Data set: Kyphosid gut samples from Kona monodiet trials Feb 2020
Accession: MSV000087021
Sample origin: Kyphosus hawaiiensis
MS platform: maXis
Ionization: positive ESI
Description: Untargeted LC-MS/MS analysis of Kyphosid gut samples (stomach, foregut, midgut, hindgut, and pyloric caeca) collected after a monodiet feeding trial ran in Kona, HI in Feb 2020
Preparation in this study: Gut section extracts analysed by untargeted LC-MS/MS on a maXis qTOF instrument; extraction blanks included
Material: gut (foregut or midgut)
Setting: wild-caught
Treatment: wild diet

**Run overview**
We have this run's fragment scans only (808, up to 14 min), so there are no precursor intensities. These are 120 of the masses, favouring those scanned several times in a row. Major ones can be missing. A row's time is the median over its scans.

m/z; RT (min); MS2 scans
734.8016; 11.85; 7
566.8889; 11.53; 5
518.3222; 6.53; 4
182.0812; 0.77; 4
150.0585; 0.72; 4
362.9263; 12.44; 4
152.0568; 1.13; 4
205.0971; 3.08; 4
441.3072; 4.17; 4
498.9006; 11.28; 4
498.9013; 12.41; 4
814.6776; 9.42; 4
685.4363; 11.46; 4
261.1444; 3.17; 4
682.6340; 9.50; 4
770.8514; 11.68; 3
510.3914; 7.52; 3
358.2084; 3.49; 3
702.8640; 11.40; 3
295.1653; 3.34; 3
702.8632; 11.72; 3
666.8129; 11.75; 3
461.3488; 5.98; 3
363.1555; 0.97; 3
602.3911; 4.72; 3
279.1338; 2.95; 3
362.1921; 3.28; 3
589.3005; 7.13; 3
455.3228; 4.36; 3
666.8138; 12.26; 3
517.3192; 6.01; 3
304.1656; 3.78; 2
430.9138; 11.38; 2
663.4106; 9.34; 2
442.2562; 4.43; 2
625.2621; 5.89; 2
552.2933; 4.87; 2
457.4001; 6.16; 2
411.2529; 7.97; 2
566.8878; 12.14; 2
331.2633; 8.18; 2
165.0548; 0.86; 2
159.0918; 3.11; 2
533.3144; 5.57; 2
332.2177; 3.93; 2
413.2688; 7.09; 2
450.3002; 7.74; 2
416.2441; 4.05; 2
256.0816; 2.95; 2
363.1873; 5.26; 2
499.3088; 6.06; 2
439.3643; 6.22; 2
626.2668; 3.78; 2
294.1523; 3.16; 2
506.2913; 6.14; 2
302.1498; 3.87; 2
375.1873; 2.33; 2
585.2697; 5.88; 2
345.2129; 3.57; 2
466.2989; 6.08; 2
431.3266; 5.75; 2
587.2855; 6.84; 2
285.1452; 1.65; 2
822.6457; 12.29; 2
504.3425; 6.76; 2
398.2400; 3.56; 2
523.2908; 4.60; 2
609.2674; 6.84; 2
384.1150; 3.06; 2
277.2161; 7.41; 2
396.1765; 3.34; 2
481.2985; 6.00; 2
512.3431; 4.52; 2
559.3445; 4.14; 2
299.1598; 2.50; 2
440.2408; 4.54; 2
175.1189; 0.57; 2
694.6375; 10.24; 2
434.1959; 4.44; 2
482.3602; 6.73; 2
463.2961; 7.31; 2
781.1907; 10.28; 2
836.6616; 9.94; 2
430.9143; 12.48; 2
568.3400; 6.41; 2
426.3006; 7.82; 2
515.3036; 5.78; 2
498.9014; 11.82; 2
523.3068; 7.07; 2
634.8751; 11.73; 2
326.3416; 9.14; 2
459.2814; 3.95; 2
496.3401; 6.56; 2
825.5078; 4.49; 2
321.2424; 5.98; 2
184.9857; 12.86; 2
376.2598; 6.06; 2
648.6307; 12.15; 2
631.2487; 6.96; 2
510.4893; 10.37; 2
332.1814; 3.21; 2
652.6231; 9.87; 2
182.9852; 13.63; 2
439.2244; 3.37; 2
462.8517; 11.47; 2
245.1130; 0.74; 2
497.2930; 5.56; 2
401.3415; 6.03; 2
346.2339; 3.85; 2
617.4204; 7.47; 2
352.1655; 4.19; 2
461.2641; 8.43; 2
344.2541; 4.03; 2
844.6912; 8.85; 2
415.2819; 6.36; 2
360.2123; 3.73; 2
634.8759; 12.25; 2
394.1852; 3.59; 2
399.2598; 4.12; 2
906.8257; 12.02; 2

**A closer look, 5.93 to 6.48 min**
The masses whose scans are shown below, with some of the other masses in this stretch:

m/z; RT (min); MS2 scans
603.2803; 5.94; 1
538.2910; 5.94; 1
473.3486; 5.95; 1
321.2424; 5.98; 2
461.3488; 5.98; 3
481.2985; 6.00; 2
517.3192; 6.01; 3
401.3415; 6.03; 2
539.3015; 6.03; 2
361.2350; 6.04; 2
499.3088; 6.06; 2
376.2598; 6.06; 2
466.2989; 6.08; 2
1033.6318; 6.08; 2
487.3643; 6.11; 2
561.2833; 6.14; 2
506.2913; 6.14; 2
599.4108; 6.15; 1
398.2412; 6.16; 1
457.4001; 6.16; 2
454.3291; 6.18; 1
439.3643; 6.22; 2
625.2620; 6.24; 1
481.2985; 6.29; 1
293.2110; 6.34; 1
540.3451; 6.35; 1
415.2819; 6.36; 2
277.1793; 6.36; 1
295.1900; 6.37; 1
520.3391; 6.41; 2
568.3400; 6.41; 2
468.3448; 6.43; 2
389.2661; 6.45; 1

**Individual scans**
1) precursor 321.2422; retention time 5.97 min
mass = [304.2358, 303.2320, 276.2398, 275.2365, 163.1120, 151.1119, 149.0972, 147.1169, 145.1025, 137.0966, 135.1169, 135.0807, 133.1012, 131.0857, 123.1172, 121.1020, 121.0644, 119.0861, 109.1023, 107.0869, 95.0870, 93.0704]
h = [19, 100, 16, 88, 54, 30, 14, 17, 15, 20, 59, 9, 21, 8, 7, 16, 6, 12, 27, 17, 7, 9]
[M+H]+ of C20H32O3; a weak lead is 12,15-Epoxy-13,14-dimethyloctadeca-12,14,16-trienoic acid, CC=Cc1oc(CCCCCCCCCCC(=O)O)c(C)c1C or something close to it.
Peak formulas, by exact mass: 93.0704 C7H9+; 109.1023 C8H13+; 119.0861 C9H11+; 121.0644 C8H9O+; 121.1020 C9H13+; 123.1172 C9H15+ (loss of C11H18O3); 131.0857 C10H11+ (loss of C10H22O3); 133.1012 C10H13+ (loss of C10H20O3); 135.0807 C9H11O+ (loss of C11H22O2); 135.1169 C10H15+ (loss of C10H18O3); 137.0966 C9H13O+ (loss of C11H20O2); 145.1025 C11H13+ (loss of C9H20O3); 147.1169 C11H15+ (loss of C9H18O3); 149.0972 C10H13O+ (loss of C10H20O2); 151.1119 C10H15O+ (loss of C10H18O2); 163.1120 C11H15O+ (loss of C9H18O2); 303.2320 C20H31O2+ (loss of H2O)

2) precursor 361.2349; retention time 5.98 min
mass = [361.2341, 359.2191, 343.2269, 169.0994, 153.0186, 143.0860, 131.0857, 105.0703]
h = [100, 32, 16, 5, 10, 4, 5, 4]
Likely formula C20H34O4 ([M+Na]+, ion C20H34NaO4+).

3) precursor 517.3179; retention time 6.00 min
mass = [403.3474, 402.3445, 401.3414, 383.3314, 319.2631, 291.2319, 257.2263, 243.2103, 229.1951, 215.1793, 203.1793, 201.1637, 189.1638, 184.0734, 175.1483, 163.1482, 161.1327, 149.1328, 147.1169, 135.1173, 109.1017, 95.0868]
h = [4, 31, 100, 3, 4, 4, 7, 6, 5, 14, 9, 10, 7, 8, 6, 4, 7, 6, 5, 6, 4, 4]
Likely formula C27H48O7S ([M+H]+, ion C27H49O7S+).

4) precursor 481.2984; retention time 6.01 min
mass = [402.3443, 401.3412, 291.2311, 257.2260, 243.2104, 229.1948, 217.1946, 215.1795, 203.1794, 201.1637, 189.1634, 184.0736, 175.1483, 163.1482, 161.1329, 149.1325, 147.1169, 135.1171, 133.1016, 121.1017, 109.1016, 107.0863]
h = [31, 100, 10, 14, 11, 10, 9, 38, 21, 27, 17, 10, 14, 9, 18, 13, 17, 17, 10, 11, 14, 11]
Comes out with scan 3, and the two masses fit one molecule, C27H48O7S, as [M+H]+ there and [M+H-2H2O]+ here. The ion is then C27H45O5S+.
Peak formulas, by exact mass: 107.0863 C8H11+; 109.1016 C8H13+; 121.1017 C9H13+; 133.1016 C10H13+; 135.1171 C10H15+; 147.1169 C11H15+; 149.1325 C11H17+; 161.1329 C12H17+; 163.1482 C12H19+; 175.1483 C13H19+; 189.1634 C14H21+; 201.1637 C15H21+; 203.1794 C15H23+; 215.1795 C16H23+; 229.1948 C17H25+; 243.2104 C18H27+; 401.3412 C27H45O2+ (loss of SO3)

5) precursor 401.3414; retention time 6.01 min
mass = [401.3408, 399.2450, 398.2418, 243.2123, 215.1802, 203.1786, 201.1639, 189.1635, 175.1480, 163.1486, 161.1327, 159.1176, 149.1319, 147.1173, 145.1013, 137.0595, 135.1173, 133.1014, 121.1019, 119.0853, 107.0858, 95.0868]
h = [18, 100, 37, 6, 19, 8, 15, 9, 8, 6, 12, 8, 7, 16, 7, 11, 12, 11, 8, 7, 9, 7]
Ion formula C27H45O2+; adduct and structure open. Much of the strong signal is not assigned to this ion.

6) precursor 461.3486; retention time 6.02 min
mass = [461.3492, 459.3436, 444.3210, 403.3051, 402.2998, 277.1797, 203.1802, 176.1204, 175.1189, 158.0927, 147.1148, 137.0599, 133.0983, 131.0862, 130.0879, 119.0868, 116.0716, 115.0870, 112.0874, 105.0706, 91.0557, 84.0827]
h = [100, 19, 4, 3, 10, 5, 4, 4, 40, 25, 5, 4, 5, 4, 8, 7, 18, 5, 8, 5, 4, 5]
A weak lead: FA 20:4 amide of arginine, C26H44N4O3, [M+H]+.
Peak formulas, by exact mass: 105.0706 C8H9+; 112.0874 C5H10N3+; 115.0870 C5H11N2O+; 116.0716 C5H10NO2+; 119.0868 C9H11+; 131.0862 C10H11+; 133.0983 C5H13N2O2+; 137.0599 C8H9O2+; 158.0927 C6H12N3O2+; 175.1189 C6H15N4O2+; 203.1802 C15H23+; 277.1797 C17H25O3+ (loss of C9H20N4)

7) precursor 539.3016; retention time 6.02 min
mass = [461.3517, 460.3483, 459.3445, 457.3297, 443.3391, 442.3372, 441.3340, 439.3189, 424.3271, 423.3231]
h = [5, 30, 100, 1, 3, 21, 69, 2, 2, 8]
Elutes with scan 3, and the two masses fit one molecule, C27H48O7S, as [M+H]+ there and [M+Na]+ here. That would make the ion C27H48NaO7S+.
Peak formulas, by exact mass: 441.3340 C27H46NaO3+ (loss of H2O4S); 459.3445 C27H48NaO4+ (loss of SO3)

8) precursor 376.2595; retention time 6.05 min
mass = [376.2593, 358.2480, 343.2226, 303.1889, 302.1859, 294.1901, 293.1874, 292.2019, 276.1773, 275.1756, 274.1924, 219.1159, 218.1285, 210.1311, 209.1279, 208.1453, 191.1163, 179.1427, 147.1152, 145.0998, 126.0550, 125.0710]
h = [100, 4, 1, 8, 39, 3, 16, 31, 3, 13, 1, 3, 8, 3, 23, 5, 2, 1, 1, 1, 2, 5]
Likely CC(C)(C)C(=O)Nc1cc(NC(=O)C(C)(C)C)cc(NC(=O)C(C)(C)C)c1 (C21H33N3O3, [M+H]+). Class: Benzene and substituted derivatives.
Possible structures for C21H33N3O3 [M+H]+ (probability): CC(C)(C)C(=O)Nc1cc(NC(=O)C(C)(C)C)cc(NC(=O)C(C)(C)C)c1 (0.70); something else (0.30)
Peak formulas, by exact mass: 125.0710 C6H9N2O+; 126.0550 C6H8NO2+; 208.1453 C11H18N3O+ (loss of C10H16O2); 218.1285 C12H16N3O+ (loss of C9H18O2); 275.1756 C16H23N2O2+ (piece *c1cc(NC(=O)C(C)(C)C)cc(NC(=O)C(C)(C)C)c1); 292.2019 C16H26N3O2+ (piece *Nc1cc(NC(=O)C(C)(C)C)cc(NC(=O)C(C)(C)C)c1); 293.1874 C16H25N2O3+ (loss of C5H9N); 302.1859 C17H24N3O2+ (loss of C4H10O); 376.2593 C21H34N3O3+ precursor

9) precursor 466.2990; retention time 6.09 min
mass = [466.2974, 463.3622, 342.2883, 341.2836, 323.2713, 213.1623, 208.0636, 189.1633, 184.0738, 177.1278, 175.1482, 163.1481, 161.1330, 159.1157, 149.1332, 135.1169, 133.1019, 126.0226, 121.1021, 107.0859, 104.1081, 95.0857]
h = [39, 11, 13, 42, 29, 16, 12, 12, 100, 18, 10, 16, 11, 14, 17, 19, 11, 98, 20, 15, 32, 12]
The ion is best explained as C26H44NO4S+.
Peak formulas, by exact mass: 95.0857 C7H11+; 104.1081 C5H14NO+; 107.0859 C8H11+; 121.1021 C9H13+; 126.0226 C2H8NO3S+; 133.1019 C10H13+; 135.1169 C10H15+; 149.1332 C11H17+; 161.1330 C12H17+; 163.1481 C12H19+; 175.1482 C13H19+; 177.1278 C12H17O+; 189.1633 C14H21+; 208.0636 C7H14NO4S+; 341.2836 C24H37O+ (loss of C2H7NO3S); 466.2974 C26H44NO4S+ precursor

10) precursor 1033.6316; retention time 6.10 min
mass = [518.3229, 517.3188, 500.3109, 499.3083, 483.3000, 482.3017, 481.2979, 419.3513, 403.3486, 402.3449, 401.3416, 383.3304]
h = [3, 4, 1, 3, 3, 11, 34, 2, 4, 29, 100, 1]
Comes out with scan 3, and together they fit one molecule, C27H48O7S, as [M+H]+ there and [2M+H]+ here. So this ion is probably C54H97O14S2+.
Peak formulas, by exact mass: 401.3416 C27H45O2+

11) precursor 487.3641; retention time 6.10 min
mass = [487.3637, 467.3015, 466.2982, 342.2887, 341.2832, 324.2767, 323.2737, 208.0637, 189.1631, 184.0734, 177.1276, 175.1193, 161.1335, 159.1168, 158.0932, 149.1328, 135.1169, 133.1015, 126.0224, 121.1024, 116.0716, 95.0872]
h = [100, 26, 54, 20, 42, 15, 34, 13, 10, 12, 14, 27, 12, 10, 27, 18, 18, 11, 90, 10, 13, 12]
Likely formula C28H46N4O3 ([M+H]+, ion C28H47N4O3+). Class: Carboxylic acids and derivatives. A better scan would help confirm this.
Peak formulas, by exact mass: 116.0716 C5H10NO2+; 121.1024 C9H13+; 133.1015 C10H13+; 135.1169 C10H15+; 149.1328 C11H17+; 158.0932 C6H12N3O2+; 159.1168 C12H15+; 161.1335 C12H17+; 175.1193 C6H15N4O2+; 177.1276 C12H17O+; 208.0637 C13H8N2O+•; 323.2737 C24H35+ (loss of C4H12N4O3); 341.2832 C22H35N3+•; 487.3637 C28H47N4O3+ precursor

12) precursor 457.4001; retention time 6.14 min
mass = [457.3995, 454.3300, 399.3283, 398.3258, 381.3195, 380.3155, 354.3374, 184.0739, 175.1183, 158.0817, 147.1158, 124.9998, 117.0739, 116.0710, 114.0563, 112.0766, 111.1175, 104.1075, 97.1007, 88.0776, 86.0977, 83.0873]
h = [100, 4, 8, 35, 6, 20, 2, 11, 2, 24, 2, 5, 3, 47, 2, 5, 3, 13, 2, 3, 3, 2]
Fragments with one fitting formula: 158.0817 C7H12NO3+, 116.0710 C5H10NO2+, 111.1175 C8H15+, 104.1075 C5H14NO+.

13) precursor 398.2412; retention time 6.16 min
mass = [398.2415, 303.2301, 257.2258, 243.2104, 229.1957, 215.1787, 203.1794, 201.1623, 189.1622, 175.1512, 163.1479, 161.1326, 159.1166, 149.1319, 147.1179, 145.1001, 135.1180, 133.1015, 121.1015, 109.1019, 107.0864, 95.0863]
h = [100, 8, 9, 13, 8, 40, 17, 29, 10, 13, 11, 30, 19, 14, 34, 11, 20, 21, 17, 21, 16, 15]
Tentative composition C21H33N3NaO3+. This ion alone may not settle the call.
Peak formulas, by exact mass: 95.0863 C7H11+; 107.0864 C8H11+; 109.1019 C8H13+; 121.1015 C9H13+; 133.1015 C10H13+; 135.1180 C10H15+; 147.1179 C11H15+; 149.1319 C11H17+; 159.1166 C12H15+; 161.1326 C12H17+; 163.1479 C12H19+; 203.1794 C15H23+ (loss of C6H10N3NaO3); 229.1957 C17H25+ (loss of C4H8N3NaO3); 243.2104 C18H27+ (loss of C3H6N3NaO3); 303.2301 C18H32NaO2+ (loss of C3HN3O); 398.2415 C21H33N3NaO3+ precursor

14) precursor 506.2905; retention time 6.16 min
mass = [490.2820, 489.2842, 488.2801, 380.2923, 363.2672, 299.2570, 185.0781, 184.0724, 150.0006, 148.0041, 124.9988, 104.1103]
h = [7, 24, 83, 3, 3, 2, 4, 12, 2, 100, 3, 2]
Likely formula C26H45NO5S ([M+Na]+, ion C26H45NNaO5S+). Class: Steroids and steroid derivatives.
Possible structures for C26H45NO5S [M+Na]+ (probability): CC(CCC(=O)NCCS(=O)(=O)O)C1CCC2C3C(O)CC4CCCCC4(C)C3CCC12C (0.08); CC(CCC(=O)NCCS(=O)(=O)O)C1CCC2C3CCC4CC(O)CCC4(C)C3CC(C)C12 (0.04); something else (0.88)
Peak formulas, by exact mass: 488.2801 C26H43NNaO4S+ (loss of H2O)

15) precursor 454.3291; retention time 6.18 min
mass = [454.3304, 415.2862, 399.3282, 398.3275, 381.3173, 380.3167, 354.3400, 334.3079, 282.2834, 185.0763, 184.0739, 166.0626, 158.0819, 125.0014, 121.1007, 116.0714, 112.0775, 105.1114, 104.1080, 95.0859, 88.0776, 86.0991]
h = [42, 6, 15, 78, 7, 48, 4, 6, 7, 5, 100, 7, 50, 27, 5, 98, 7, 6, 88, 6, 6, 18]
Likely the lipid LPC O-14:0 (C22H48NO6P, [M+H]+).
Peak formulas, by exact mass: 95.0859 C7H11+; 104.1080 C5H14NO+; 116.0714 C5H10NO2+; 121.1007 C9H13+; 158.0819 C7H12NO3+; 166.0626 C5H13NO3P+; 184.0739 C5H15NO4P+; 454.3304 C22H49NO6P+ precursor

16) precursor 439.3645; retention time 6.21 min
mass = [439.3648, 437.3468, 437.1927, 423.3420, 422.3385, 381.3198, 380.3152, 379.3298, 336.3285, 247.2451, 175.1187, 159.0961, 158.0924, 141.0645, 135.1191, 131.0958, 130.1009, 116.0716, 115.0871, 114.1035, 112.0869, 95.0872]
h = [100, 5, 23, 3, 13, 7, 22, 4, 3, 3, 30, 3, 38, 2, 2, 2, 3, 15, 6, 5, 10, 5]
Likely the lipid FA 18:1 amide of arginine (C24H46N4O3, [M+H]+).
Peak formulas, by exact mass: 112.0869 C5H10N3+; 114.1035 C5H12N3+; 115.0871 C5H11N2O+; 116.0716 C5H10NO2+; 158.0924 C6H12N3O2+; 175.1187 C6H15N4O2+; 380.3152 C21H40N4O2+•; 422.3385 C24H44N3O3+ (loss of NH3); 439.3648 C24H47N4O3+ precursor

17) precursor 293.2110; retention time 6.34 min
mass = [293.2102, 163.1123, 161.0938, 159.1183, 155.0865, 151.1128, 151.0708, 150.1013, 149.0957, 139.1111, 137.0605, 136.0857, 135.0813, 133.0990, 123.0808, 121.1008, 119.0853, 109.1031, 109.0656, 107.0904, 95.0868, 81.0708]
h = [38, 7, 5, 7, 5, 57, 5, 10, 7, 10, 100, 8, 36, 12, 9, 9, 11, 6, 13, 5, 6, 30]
Tentative composition C18H29O3+.
Possible structures for C18H28O3 [M+H]+ (probability): Mueggelone, CCC=CCC1OC1C=CC1CCCCCCCC(=O)O1 (0.10); 1-(4-hydroxy-3-methoxyphenyl)-9-methyldecan-3-one, COc1cc(CCC(=O)CCCCCC(C)C)ccc1O (0.05); [7]-Paradol, CCCCCCCCC(=O)CCc1ccc(O)c(OC)c1 (0.03); something else (0.82)
Peak formulas, by exact mass: 81.0708 C6H9+; 109.0656 C7H9O+ (loss of C11H20O2); 119.0853 C9H11+ (loss of C9H18O3); 121.1008 C9H13+ (loss of C9H16O3); 123.0808 C8H11O+ (loss of C10H18O2); 135.0813 C9H11O+ (loss of C9H18O2); 137.0605 C8H9O2+ (loss of C10H20O); 149.0957 C10H13O+ (loss of C8H16O2); 151.1128 C10H15O+ (loss of C8H14O2); 155.0865 C12H11+; 163.1123 C11H15O+ (loss of C7H14O2); 293.2102 C18H29O3+ precursor

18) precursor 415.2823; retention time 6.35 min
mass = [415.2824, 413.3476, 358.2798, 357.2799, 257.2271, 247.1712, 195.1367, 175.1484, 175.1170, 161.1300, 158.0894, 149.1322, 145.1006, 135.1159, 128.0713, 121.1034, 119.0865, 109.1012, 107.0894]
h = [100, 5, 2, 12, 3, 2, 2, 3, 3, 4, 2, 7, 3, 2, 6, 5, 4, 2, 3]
Likely formula C24H40O4 ([M+Na]+, ion C24H40NaO4+).
Possible structures for C24H40O4 [M+Na]+ (probability): Deoxycholic acid, CC(CCC(=O)O)C1CCC2C3CCC4CC(O)CCC4(C)C3CC(O)C12C (0.12); 1beta,3alpha-Dihydroxy-5beta-cholan-24-oic Acid, CC(CCC(=O)O)C1CCC2C3CCC4CC(O)CC(O)C4(C)C3CCC12C (0.05); ChenoDeoxyCholic acid, CC(CCC(=O)O)C1CCC2C3C(O)CC4CC(O)CCC4(C)C3CCC12C (0.05); Avideoxycholic acid, CC(CCC(=O)O)C1C(O)CC2C3CCC4CC(O)CCC4(C)C3CCC21C (0.04); 2beta,3alpha-Dihydroxy-5beta-cholan-24-oic Acid, CC(CCC(=O)O)C1CCC2C3CCC4CC(O)C(O)CC4(C)C3CCC12C (0.04); something else (0.70)
Peak formulas, by exact mass: 109.1012 C8H13+; 119.0865 C9H11+; 145.1006 C11H13+; 149.1322 C11H17+; 175.1484 C13H19+; 195.1367 C10H20NaO2+; 257.2271 C19H29+ (loss of C5H11NaO4); 357.2799 C24H37O2+; 415.2824 C24H40NaO4+ precursor

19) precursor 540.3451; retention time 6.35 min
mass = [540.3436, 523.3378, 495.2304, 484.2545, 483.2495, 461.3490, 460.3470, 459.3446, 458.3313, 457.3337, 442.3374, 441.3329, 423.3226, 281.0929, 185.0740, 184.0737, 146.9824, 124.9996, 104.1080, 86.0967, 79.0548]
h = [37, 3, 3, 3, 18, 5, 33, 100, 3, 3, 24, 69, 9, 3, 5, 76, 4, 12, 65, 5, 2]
Tentative composition C29H51NO6P+.

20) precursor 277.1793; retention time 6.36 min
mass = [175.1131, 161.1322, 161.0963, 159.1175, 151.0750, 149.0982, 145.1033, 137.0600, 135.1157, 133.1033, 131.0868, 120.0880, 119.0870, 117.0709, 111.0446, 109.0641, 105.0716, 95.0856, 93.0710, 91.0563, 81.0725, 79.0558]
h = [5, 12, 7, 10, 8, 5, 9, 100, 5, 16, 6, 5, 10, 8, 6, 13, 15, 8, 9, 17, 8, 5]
Tentative composition C17H25O3+. A better scan would help confirm this.
Peak formulas, by exact mass: 93.0710 C7H9+ (loss of C10H16O3); 95.0856 C7H11+ (loss of C10H14O3); 109.0641 C7H9O+ (loss of C10H16O2); 111.0446 C6H7O2+ (loss of C11H18O); 117.0709 C9H9+ (loss of C8H16O3); 131.0868 C10H11+ (loss of C7H14O3); 137.0600 C8H9O2+ (loss of C9H16O); 151.0750 C9H11O2+ (loss of C8H14O); 159.1175 C12H15+ (loss of C5H10O3); 161.0963 C11H13O+ (loss of C6H12O2); 161.1322 C12H17+ (loss of C5H8O3); 175.1131 C12H15O+ (loss of C5H10O2)

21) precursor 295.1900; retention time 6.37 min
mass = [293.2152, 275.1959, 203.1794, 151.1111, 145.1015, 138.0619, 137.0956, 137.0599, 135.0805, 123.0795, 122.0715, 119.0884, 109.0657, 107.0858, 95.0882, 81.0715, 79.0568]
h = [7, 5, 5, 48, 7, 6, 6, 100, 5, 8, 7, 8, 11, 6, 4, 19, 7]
Tentative composition C17H27O4+.
Peak formulas, by exact mass: 107.0858 C8H11+ (loss of C9H16O4); 109.0657 C7H9O+ (loss of C10H18O3); 135.0805 C9H11O+ (loss of C8H16O3); 137.0599 C8H9O2+ (loss of C9H18O2); 137.0956 C9H13O+ (loss of C8H14O3); 145.1015 C11H13+ (loss of C6H14O4); 203.1794 C15H23+ (loss of C2H4O4)

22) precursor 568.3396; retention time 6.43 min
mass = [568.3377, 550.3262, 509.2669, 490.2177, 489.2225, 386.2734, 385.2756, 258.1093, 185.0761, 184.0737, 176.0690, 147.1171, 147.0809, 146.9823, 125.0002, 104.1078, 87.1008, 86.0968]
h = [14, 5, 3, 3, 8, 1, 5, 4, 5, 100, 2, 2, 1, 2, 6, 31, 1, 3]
C30H50NO7P, seen as [M+H]+: LPC 22:6. (lysophosphatidylcholine).
Peak formulas, by exact mass: 104.1078 C5H14NO+; 125.0002 C2H6O4P+; 184.0737 C5H15NO4P+; 385.2756 C25H37O3+ (loss of C5H14NO4P); 568.3377 C30H51NO7P+ precursor

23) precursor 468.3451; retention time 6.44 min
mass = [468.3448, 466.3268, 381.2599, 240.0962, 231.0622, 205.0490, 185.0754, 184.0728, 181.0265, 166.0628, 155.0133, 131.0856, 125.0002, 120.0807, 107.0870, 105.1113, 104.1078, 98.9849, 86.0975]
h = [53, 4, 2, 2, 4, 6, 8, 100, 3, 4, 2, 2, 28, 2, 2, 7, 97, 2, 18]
A weak lead: LPC O-15:0, C23H50NO6P, [M+H]+.
Peak formulas, by exact mass: 86.0975 C5H12N+; 104.1078 C5H14NO+; 125.0002 C2H6O4P+; 184.0728 C5H15NO4P+; 468.3448 C23H51NO6P+ precursor

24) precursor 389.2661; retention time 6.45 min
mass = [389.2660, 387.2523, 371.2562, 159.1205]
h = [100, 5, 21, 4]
Tentative composition C22H38NaO4+.
Peak formulas, by exact mass: 371.2562 C22H36NaO3+ (loss of H2O); 389.2660 C22H38NaO4+ precursor

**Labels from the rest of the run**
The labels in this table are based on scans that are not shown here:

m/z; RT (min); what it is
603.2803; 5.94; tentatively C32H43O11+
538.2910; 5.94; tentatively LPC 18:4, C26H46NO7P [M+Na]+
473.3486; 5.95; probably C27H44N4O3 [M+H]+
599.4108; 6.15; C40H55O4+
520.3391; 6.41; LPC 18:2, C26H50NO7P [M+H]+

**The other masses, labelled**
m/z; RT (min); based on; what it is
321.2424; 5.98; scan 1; tentatively 12,15-Epoxy-13,14-dimethyloctadeca-12,14,16-trienoic acid or an isomer, C20H32O3 [M+H]+
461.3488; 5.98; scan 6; tentatively FA 20:4 amide of arginine, C26H44N4O3 [M+H]+
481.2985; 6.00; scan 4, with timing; probably [M+H-2H2O]+ of the molecule that gives 517.3192 (C27H48O7S)
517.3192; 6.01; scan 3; probably C27H48O7S [M+H]+
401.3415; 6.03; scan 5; probably C27H45O2+ (the spectrum may be mixed)
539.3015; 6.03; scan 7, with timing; probably [M+Na]+ of the molecule that gives 517.3192 (C27H48O7S)
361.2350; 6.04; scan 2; probably C20H34O4 [M+Na]+
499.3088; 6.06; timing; probably [M+H-H2O]+ of the molecule that gives 517.3192 (C27H48O7S)
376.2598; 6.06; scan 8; likely CC(C)(C)C(=O)Nc1cc(NC(=O)C(C)(C)C)cc(NC(=O)C(C)(C)C)c1, C21H33N3O3 [M+H]+, usually a lab contaminant
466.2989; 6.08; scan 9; C26H44NO4S+
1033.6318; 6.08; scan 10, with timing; probably [2M+H]+ of the molecule that gives 517.3192 (C27H48O7S)
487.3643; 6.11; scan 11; probably C28H46N4O3 [M+H]+
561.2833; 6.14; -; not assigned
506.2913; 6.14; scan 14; probably C26H45NO5S [M+Na]+
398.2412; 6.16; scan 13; tentatively C21H33N3NaO3+
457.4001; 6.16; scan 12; not assigned
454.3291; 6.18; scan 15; likely LPC O-14:0, C22H48NO6P [M+H]+
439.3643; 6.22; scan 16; likely FA 18:1 amide of arginine, C24H46N4O3 [M+H]+
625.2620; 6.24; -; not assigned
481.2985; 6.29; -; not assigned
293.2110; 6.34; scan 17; tentatively C18H29O3+
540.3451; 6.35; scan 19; tentatively C29H51NO6P+
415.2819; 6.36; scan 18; probably C24H40O4 [M+Na]+
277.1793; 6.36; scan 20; tentatively C17H25O3+
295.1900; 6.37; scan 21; tentatively C17H27O4+
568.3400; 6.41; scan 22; putatively LPC 22:6, C30H50NO7P [M+H]+
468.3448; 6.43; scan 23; tentatively LPC O-15:0, C23H50NO6P [M+H]+
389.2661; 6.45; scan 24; tentatively C22H38NaO4+

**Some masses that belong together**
- At 6.01 min, 5 masses probably come from one molecule, C27H48O7S: 517.3192 [M+H]+, 539.3015 [M+Na]+, 499.3088 [M+H-H2O]+, 481.2985 [M+H-2H2O]+ and 1033.6318 [2M+H]+.